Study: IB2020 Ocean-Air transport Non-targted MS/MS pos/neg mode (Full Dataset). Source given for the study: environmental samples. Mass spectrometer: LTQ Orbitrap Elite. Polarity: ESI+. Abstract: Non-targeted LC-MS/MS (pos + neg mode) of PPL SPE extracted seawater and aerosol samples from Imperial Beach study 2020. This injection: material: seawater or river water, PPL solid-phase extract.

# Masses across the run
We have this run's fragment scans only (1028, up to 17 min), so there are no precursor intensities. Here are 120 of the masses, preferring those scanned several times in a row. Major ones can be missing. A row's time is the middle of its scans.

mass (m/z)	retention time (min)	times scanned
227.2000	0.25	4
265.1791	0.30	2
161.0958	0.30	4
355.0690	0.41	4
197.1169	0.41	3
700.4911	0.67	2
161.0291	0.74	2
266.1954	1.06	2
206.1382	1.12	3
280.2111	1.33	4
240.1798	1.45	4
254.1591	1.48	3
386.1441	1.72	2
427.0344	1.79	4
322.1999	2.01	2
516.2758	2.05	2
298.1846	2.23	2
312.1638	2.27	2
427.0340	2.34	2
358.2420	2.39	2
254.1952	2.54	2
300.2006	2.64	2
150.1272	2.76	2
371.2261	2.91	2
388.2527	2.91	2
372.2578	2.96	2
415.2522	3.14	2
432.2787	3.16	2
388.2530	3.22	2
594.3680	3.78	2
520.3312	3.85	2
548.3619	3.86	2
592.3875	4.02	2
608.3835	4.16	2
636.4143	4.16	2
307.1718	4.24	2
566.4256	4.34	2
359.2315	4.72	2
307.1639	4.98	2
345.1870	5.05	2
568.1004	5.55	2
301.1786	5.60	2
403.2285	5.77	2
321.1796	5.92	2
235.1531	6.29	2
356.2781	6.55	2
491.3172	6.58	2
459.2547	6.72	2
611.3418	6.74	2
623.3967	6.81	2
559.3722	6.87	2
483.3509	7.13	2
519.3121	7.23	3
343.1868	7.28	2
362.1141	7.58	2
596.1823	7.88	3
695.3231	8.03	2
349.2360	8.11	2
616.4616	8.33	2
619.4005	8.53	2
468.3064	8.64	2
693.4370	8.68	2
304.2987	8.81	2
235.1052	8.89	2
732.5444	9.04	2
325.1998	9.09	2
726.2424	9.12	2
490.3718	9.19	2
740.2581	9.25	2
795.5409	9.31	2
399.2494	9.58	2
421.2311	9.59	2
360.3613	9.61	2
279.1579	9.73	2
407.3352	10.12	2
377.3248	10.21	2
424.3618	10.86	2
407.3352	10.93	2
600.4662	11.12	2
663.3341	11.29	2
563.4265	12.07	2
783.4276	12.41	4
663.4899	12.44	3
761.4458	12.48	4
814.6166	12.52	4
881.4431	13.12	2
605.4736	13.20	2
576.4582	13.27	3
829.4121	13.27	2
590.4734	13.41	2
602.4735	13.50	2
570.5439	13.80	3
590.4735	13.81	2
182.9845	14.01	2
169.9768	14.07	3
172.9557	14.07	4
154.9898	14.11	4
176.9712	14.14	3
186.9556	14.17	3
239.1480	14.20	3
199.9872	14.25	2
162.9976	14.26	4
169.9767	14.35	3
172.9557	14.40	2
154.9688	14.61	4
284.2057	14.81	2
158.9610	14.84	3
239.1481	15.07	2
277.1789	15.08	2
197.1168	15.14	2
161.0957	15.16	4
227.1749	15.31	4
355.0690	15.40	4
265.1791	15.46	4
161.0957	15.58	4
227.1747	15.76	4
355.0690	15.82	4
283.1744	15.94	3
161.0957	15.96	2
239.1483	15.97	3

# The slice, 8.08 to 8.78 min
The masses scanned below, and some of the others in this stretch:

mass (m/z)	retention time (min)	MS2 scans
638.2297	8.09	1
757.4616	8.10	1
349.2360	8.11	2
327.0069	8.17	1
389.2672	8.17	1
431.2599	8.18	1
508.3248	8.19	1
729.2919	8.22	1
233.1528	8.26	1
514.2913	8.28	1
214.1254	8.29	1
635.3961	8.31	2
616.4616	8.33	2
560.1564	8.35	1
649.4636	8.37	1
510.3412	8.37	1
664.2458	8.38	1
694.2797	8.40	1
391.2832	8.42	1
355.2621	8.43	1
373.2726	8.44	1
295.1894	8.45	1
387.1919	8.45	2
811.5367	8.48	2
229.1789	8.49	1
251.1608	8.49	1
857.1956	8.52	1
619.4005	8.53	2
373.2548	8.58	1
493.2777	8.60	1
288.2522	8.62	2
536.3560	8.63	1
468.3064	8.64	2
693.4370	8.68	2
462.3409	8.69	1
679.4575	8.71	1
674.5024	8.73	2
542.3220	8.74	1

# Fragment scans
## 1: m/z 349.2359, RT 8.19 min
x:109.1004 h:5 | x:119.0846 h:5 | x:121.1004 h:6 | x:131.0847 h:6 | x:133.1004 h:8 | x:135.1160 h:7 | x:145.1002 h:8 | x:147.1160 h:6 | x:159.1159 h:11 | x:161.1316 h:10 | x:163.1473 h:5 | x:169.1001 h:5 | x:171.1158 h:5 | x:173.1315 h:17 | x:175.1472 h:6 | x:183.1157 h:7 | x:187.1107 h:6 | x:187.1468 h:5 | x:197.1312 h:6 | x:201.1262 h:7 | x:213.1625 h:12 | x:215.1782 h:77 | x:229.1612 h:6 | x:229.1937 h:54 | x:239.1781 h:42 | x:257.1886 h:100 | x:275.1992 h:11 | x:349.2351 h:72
Composition C21H33O4+; not identified further.
Peaks: 109.1004 C8H13+; 119.0846 C9H11+; 121.1004 C9H13+; 131.0847 C10H11+; 133.1004 C10H13+; 135.1160 C10H15+; 145.1002 C11H13+; 147.1160 C11H15+; 159.1159 C12H15+ (C9H18O4 lost); 161.1316 C12H17+ (C9H16O4 lost); 163.1473 C12H19+ (C9H14O4 lost); 169.1001 C13H13+; 171.1158 C13H15+ (C8H18O4 lost); 173.1315 C13H17+ (C8H16O4 lost); 175.1472 C13H19+ (C8H14O4 lost); 183.1157 C14H15+; 187.1107 C13H15O+ (C8H18O3 lost); 187.1468 C14H19+ (C7H14O4 lost); 201.1262 C14H17O+ (C7H16O3 lost); 213.1625 C16H21+ (C5H12O4 lost); 215.1782 C16H23+ (C5H10O4 lost); 229.1937 C17H25+ (C4H8O4 lost); 239.1781 C18H23+; 257.1886 C18H25O+ (C3H8O3 lost); 275.1992 C18H27O2+ (C3H6O2 lost); 349.2351 C21H33O4+ (precursor)

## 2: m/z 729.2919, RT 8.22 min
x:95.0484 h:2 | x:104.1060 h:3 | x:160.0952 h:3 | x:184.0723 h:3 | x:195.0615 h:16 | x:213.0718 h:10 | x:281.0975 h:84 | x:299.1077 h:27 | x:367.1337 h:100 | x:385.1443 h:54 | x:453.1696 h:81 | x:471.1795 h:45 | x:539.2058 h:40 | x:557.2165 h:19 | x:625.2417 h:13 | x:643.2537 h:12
Ion C32H50NaO17+, likely [M+Na]+ of C32H50O17; structure open.
Possible structures for C32H50O17 [M+Na]+ (probability): CC(O)CC(=O)OC(C)CC(=O)OC(C)CC(=O)OC(C)CC(=O)OC(C)CC(=O)OC(C)CC(=O)OC(C)CC(=O)OC(C)CC(=O)O (in silico) (0.23); other (0.77)
Peaks: 195.0615 C8H12NaO4+; 213.0718 C8H14NaO5+; 281.0975 C12H18NaO6+; 299.1077 C12H20NaO7+; 367.1337 C16H24NaO8+; 385.1443 C16H26NaO9+; 453.1696 C20H30NaO10+; 471.1795 C20H32NaO11+; 539.2058 C24H36NaO12+ (C8H14O5 lost); 557.2165 C24H38NaO13+ (C8H12O4 lost); 625.2417 C28H42NaO14+ (C4H8O3 lost)

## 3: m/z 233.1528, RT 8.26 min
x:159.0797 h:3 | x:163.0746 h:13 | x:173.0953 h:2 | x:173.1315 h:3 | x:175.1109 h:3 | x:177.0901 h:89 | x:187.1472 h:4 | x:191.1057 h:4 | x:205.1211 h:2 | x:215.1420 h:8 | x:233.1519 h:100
Composition C15H21O2+; not identified further.
Peaks: 163.0746 C10H11O2+ (C5H10 lost); 177.0901 C11H13O2+ (C4H8 lost); 187.1472 C14H19+ (CH2O2 lost); 191.1057 C12H15O2+ (C3H6 lost); 215.1420 C15H19O+ (H2O lost); 233.1519 C15H21O2+ (precursor)

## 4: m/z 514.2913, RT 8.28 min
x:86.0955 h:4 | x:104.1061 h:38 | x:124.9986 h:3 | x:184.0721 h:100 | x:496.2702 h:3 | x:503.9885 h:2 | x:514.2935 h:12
lysophosphatidylcholine; LPC 18:5; C26H44NO7P; [M+H]+.
Peaks: 86.0955 C5H12N+; 104.1061 C5H14NO+; 184.0721 C5H15NO4P+; 514.2935 C26H45NO7P+ (precursor)

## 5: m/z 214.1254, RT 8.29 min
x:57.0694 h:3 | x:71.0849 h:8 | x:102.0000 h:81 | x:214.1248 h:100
Best structure, with high confidence: Octhilinone, CCCCCCCCn1sccc1=O (C11H19NOS, [M+H]+).
Possible structures for C11H19NOS [M+H]+ (probability): Octhilinone, CCCCCCCCn1sccc1=O (0.97); other (0.03)
Peaks: 71.0849 C5H11+ (*CCCCC); 102.0000 C3H4NOS+ (C8H16 lost); 214.1248 C11H20NOS+ (precursor)

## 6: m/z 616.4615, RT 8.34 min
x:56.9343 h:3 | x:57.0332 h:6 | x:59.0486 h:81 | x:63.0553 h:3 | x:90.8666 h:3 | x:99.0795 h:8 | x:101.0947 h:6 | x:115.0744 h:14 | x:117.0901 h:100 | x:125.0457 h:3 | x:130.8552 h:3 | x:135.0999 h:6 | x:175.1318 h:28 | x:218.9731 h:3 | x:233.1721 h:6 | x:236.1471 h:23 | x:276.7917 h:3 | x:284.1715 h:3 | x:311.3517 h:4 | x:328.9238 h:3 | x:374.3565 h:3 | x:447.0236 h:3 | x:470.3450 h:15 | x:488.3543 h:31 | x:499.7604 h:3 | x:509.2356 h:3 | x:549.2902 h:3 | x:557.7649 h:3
Composition C30H66NO11+; not identified further. Likely class: Organooxygen compounds.
Peaks: 57.0332 C3H5O+; 59.0486 C3H7O+; 99.0795 C6H11O+; 101.0947 C6H13O+; 115.0744 C6H11O2+; 117.0901 C6H13O2+; 135.0999 C6H15O3+; 175.1318 C9H19O3+; 233.1721 C12H25O4+; 236.1471 C10H22NO5+

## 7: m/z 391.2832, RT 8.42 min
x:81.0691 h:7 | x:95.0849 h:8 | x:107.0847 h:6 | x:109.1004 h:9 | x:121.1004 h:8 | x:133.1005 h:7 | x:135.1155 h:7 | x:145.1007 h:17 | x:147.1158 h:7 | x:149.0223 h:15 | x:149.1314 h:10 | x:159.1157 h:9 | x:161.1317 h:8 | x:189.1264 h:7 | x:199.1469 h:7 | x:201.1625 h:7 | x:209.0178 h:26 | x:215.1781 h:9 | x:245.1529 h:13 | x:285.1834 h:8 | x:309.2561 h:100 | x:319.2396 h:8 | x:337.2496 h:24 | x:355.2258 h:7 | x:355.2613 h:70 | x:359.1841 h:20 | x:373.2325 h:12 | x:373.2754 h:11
Ion C24H39O4+, likely [M+H]+ of C24H38O4; structure open. Likely class: Steroids and steroid derivatives.
Possible structures for C24H38O4 [M+H]+ (probability): 12-Ketolithocholic acid, CC(CCC(=O)O)C1CCC2C3CCC4CC(O)CCC4(C)C3CC(=O)C12C (0.14); 7beta-Hydroxy-12-oxo-5beta-cholan-24-oic Acid, CC(CCC(=O)O)C1CCC2C3C(O)CC4CCCCC4(C)C3CC(=O)C12C (0.05); CC(CC(O)C(=O)O)C1CCC2C3CCC4CCCCC4(C)C3CC(=O)C12C (0.03); other (0.78)
Peaks: 81.0691 C6H9+; 95.0849 C7H11+; 107.0847 C8H11+; 109.1004 C8H13+; 121.1004 C9H13+; 133.1005 C10H13+; 135.1155 C10H15+; 145.1007 C11H13+; 147.1158 C11H15+; 149.0223 C8H5O3+; 149.1314 C11H17+; 159.1157 C12H15+; 161.1317 C12H17+; 189.1264 C13H17O+; 199.1469 C15H19+ (C9H20O4 lost); 201.1625 C15H21+ (C9H18O4 lost); 215.1781 C16H23+ (C8H16O4 lost); 309.2561 C23H33+; 319.2396 C24H31+; 337.2496 C24H33O+ (3 H2O lost); 355.2613 C24H35O2+ (2 H2O lost)

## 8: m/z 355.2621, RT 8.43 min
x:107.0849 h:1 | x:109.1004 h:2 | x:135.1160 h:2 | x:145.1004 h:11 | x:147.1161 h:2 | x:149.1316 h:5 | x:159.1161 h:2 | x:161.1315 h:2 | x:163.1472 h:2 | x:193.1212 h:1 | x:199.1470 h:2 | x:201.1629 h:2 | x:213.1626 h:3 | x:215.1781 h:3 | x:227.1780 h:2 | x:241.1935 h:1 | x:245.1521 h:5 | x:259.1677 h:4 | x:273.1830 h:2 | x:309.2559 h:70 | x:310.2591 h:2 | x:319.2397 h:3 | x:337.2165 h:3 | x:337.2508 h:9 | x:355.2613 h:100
Comes out with scan 7, and together they fit one molecule, C24H38O4, as [M+H]+ there and [M+H-2H2O]+ here. That would make the ion C24H35O2+.
Peaks: 145.1004 C11H13+; 149.1316 C11H17+; 215.1781 C16H23+ (C8H12O2 lost); 245.1521 C16H21O2+ (C8H14 lost); 259.1677 C17H23O2+ (C7H12 lost); 309.2559 C23H33+ (CH2O2 lost); 337.2508 C24H33O+ (H2O lost); 355.2613 C24H35O2+ (precursor)

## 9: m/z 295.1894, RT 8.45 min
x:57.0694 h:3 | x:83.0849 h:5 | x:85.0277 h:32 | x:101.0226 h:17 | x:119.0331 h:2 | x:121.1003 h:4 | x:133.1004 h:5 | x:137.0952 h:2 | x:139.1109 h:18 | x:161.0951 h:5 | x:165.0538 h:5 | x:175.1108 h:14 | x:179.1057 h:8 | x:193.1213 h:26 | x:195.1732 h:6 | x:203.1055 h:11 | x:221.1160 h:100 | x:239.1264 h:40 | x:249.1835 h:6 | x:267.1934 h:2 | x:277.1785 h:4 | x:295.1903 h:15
Ion C17H27O4+, likely [M+H]+ of C17H26O4; structure open.
Peaks: 83.0849 C6H11+; 85.0277 C4H5O2+; 101.0226 C4H5O3+ (C13H22O lost); 121.1003 C9H13+ (C8H14O4 lost); 133.1004 C10H13+ (C7H14O4 lost); 139.1109 C9H15O+ (C8H12O3 lost); 161.0951 C11H13O+ (C6H14O3 lost); 165.0538 C9H9O3+ (C8H18O lost); 175.1108 C12H15O+ (C5H12O3 lost); 179.1057 C11H15O2+ (C6H12O2 lost); 193.1213 C12H17O2+ (C5H10O2 lost); 195.1732 C13H23O+ (C4H4O3 lost); 221.1160 C13H17O3+ (C4H10O lost); 239.1264 C13H19O4+ (C4H8 lost); 249.1835 C16H25O2+ (CH2O2 lost); 277.1785 C17H25O3+ (H2O lost); 295.1903 C17H27O4+ (precursor)

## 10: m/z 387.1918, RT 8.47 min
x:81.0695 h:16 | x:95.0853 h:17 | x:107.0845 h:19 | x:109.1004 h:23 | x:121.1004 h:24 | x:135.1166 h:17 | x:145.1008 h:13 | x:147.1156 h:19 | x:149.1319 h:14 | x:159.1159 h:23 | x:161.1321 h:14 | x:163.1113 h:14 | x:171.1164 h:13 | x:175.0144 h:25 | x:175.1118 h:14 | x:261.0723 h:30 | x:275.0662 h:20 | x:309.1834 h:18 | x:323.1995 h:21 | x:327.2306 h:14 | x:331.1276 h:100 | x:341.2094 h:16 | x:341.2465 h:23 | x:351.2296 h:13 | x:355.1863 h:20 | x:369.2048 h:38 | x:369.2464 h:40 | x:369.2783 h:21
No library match. No confident formula. Losses from the precursor: C4H8 to 331.1276. By mass alone: 159.1159 C12H15+, 147.1156 C11H15+, 121.1004 C9H13+, 109.1004 C8H13+, 107.0845 C8H11+, 95.0853 C7H11+, 81.0695 C6H9+.

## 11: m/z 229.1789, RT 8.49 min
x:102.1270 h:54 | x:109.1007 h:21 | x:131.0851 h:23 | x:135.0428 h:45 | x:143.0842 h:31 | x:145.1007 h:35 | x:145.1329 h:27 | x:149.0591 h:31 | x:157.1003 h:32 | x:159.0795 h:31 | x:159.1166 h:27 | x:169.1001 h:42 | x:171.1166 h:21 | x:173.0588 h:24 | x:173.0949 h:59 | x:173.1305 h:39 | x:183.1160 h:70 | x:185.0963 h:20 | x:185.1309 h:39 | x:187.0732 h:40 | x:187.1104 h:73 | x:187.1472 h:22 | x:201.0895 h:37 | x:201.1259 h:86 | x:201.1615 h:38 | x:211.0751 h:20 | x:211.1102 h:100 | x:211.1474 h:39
Composition C13H25O3+; not identified further. A better scan would help confirm this.

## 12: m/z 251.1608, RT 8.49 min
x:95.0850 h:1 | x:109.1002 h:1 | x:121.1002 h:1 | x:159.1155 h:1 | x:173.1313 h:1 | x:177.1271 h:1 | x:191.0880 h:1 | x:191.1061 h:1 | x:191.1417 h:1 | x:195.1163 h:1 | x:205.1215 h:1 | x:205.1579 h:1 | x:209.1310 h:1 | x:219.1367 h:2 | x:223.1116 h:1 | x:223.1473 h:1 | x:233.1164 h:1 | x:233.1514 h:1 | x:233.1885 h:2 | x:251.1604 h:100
Composition C13H24NaO3+; not identified further. This ion alone may not settle the call.

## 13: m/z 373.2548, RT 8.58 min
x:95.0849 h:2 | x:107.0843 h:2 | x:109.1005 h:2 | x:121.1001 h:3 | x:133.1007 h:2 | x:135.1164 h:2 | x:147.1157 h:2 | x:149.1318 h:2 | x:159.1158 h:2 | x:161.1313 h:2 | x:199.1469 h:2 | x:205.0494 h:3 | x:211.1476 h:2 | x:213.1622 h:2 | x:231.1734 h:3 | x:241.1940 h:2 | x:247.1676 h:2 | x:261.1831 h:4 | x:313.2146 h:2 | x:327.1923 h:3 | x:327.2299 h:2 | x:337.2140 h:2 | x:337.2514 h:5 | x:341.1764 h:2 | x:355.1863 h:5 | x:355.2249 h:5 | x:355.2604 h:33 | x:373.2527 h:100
Composition C18H38NaO6+; not identified further. This ion alone may not settle the call.

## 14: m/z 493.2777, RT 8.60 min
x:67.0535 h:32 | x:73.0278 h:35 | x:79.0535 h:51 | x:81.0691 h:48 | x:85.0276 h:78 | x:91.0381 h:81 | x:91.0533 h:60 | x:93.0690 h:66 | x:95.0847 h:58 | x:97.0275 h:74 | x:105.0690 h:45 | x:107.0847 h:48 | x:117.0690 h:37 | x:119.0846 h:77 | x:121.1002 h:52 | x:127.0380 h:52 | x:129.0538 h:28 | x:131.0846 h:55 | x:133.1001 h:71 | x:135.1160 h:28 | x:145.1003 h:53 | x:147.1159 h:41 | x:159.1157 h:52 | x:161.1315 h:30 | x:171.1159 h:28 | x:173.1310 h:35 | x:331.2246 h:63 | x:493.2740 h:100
Composition C27H41O8+; not identified further.
Peaks: 67.0535 C5H7+; 73.0278 C3H5O2+; 79.0535 C6H7+; 81.0691 C6H9+; 85.0276 C4H5O2+; 91.0381 C3H7O3+; 91.0533 C7H7+; 93.0690 C7H9+; 95.0847 C7H11+; 97.0275 C5H5O2+; 105.0690 C8H9+; 107.0847 C8H11+; 117.0690 C9H9+; 119.0846 C9H11+; 121.1002 C9H13+; 127.0380 C6H7O3+; 129.0538 C6H9O3+; 131.0846 C10H11+; 133.1001 C10H13+; 135.1160 C10H15+; 145.1003 C11H13+; 147.1159 C11H15+; 159.1157 C12H15+; 161.1315 C12H17+; 171.1159 C13H15+; 173.1310 C13H17+; 331.2246 C21H31O3+ (C6H10O5 lost); 493.2740 C27H41O8+ (precursor)

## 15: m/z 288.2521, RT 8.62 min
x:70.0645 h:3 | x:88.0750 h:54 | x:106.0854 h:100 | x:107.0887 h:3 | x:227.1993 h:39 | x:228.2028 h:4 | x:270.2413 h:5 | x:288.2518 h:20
Putatively Lauryl diethanolamide (C16H33NO3, [M+H]+): CCCCCCCCCCCC(=O)N(CCO)CCO Chain isomers are possible.
Peaks: 70.0645 C4H8N+; 88.0750 C4H10NO+; 106.0854 C4H12NO2+ (C12H22O lost); 227.1993 C14H27O2+ (C2H7NO lost); 270.2413 C16H32NO2+ (H2O lost); 288.2518 C16H34NO3+ (precursor)

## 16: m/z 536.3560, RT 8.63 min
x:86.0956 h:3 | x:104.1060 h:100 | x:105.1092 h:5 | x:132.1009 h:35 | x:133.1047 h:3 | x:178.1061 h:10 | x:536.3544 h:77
[M+H]+ of C30H49NO7; a weak lead is LDGCC 20:5, CCC=CCC=CCC=CCC=CCC=CCCCC(=O)OCC(O)COC(OCC[N+](C)(C)C)C(=O)[O-] or something close to it. A better scan would help confirm this.
Peaks: 104.1060 C5H14NO+; 132.1009 C6H14NO2+; 178.1061 C7H16NO4+; 536.3544 C30H50NO7+ (precursor)

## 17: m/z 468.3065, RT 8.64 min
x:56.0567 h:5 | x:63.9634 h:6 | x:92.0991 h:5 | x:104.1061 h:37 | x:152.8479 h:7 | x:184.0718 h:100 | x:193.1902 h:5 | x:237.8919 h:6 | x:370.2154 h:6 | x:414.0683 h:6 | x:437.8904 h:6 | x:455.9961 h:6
[M+H]+ of LPC 14:0, C22H46NO7P (rule-based lipid annotation). The spectrum gives chain length, not branching or attachment site.
Peaks: 104.1061 C5H14NO+; 184.0718 C5H15NO4P+

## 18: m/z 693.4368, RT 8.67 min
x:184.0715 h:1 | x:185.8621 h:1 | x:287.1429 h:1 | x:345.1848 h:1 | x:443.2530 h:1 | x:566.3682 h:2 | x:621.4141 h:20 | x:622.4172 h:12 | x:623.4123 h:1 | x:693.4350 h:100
Ion formula probably C33H66NaO13+.
Possible structures for C33H66O13 [M+Na]+ (probability): CC(O)COC(C)COC(C)COC(C)COC(C)COC(C)COC(C)COC(C)COC(C)COC(C)COCCC(=O)O (0.49); other (0.51)
Peaks: 345.1848 C15H30NaO7+; 621.4141 C30H62NaO11+ (C3H4O2 lost); 693.4350 C33H66NaO13+ (precursor)

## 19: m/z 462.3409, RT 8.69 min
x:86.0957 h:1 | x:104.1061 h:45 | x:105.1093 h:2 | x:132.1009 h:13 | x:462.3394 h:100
[M+H]+ of C24H47NO7; a weak lead is LDGCC 14:0, CCCCCCCCCCCCCC(=O)OCC(O)COC(OCC[N+](C)(C)C)C(=O)[O-] or something close to it.
Peaks: 104.1061 C5H14NO+; 132.1009 C6H14NO2+; 462.3394 C24H48NO7+ (precursor)

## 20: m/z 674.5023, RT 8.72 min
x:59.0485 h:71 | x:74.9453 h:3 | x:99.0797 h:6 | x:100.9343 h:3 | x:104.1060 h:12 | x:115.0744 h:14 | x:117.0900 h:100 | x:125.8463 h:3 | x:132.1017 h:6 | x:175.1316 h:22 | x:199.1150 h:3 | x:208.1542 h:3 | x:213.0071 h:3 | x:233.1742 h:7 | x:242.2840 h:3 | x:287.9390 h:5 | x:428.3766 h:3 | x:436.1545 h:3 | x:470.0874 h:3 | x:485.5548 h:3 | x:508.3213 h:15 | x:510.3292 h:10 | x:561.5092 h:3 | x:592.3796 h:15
[M+NH4]+ of C33H68O12, probably PPG (11), CC(O)COC(C)COC(C)COC(C)COC(C)COC(C)COC(C)COC(C)COC(C)COC(C)COC(C)CO.
Possible structures for C33H68O12 [M+NH4]+ (probability): PPG (11), CC(O)COC(C)COC(C)COC(C)COC(C)COC(C)COC(C)COC(C)COC(C)COC(C)COC(C)CO (0.89); other (0.11)
Peaks: 59.0485 C3H7O+; 99.0797 C6H11O+; 115.0744 C6H11O2+; 117.0900 C6H13O2+; 175.1316 C9H19O3+

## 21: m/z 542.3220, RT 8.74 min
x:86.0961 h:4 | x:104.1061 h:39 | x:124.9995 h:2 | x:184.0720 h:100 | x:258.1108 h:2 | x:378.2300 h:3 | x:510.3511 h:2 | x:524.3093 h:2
LPC 20:5, C28H48NO7P, [M+H]+; lysophosphatidylcholine by its class-specific fragments.
Peaks: 104.1061 C5H14NO+; 184.0720 C5H15NO4P+

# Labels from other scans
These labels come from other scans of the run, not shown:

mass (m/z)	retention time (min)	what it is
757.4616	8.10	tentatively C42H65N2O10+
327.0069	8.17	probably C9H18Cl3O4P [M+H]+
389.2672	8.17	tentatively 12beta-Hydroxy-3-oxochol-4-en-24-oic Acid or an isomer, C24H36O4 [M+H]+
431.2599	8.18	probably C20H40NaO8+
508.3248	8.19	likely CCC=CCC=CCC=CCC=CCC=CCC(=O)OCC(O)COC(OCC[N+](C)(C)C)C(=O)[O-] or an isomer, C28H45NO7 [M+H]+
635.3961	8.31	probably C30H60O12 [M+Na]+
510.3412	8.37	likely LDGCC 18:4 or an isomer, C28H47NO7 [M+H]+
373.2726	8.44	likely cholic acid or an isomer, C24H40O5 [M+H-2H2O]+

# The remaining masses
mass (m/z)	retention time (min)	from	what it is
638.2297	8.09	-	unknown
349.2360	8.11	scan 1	C21H33O4+
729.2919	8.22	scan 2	probably C32H50O17 [M+Na]+
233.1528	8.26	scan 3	C15H21O2+
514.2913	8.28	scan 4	LPC 18:5, C26H44NO7P [M+H]+
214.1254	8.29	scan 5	Octhilinone, C11H19NOS [M+H]+, usually a lab contaminant
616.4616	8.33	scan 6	C30H66NO11+
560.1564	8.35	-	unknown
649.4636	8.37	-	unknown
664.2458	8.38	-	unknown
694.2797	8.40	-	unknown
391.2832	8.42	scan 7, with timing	probably [M+H-H2O]+ of the molecule that gives 373.2726 (likely cholic acid or an isomer)
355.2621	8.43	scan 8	C24H35O2+
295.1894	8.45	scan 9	probably C17H26O4 [M+H]+
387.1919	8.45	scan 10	unknown
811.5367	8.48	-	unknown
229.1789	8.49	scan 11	probably C13H25O3+
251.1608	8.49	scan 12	probably C13H24NaO3+
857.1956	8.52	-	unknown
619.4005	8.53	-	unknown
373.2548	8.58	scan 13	probably C18H38NaO6+
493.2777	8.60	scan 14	C27H41O8+
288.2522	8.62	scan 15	putatively Lauryl diethanolamide or an isomer, C16H33NO3 [M+H]+, usually a lab contaminant
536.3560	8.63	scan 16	tentatively LDGCC 20:5 or an isomer, C30H49NO7 [M+H]+
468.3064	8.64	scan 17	LPC 14:0, C22H46NO7P [M+H]+
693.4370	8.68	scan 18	tentatively C33H66NaO13+
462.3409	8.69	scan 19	tentatively LDGCC 14:0 or an isomer, C24H47NO7 [M+H]+
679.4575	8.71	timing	probably [M+Na]+ of the molecule that gives 674.5024 (likely PPG (11)), usually a lab contaminant
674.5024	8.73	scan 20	likely PPG (11), C33H68O12 [M+NH4]+, usually a lab contaminant
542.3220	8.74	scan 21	LPC 20:5, C28H48NO7P [M+H]+

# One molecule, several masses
- At 8.44 min, 2 masses probably come from one molecule, likely cholic acid or an isomer (C24H40O5): 373.2726 [M+H-2H2O]+ and 391.2832 [M+H-H2O]+.
- At 8.73 min, 2 masses probably come from one molecule, likely PPG (11) (C33H68O12), usually a lab contaminant: 674.5024 [M+NH4]+ and 679.4575 [M+Na]+.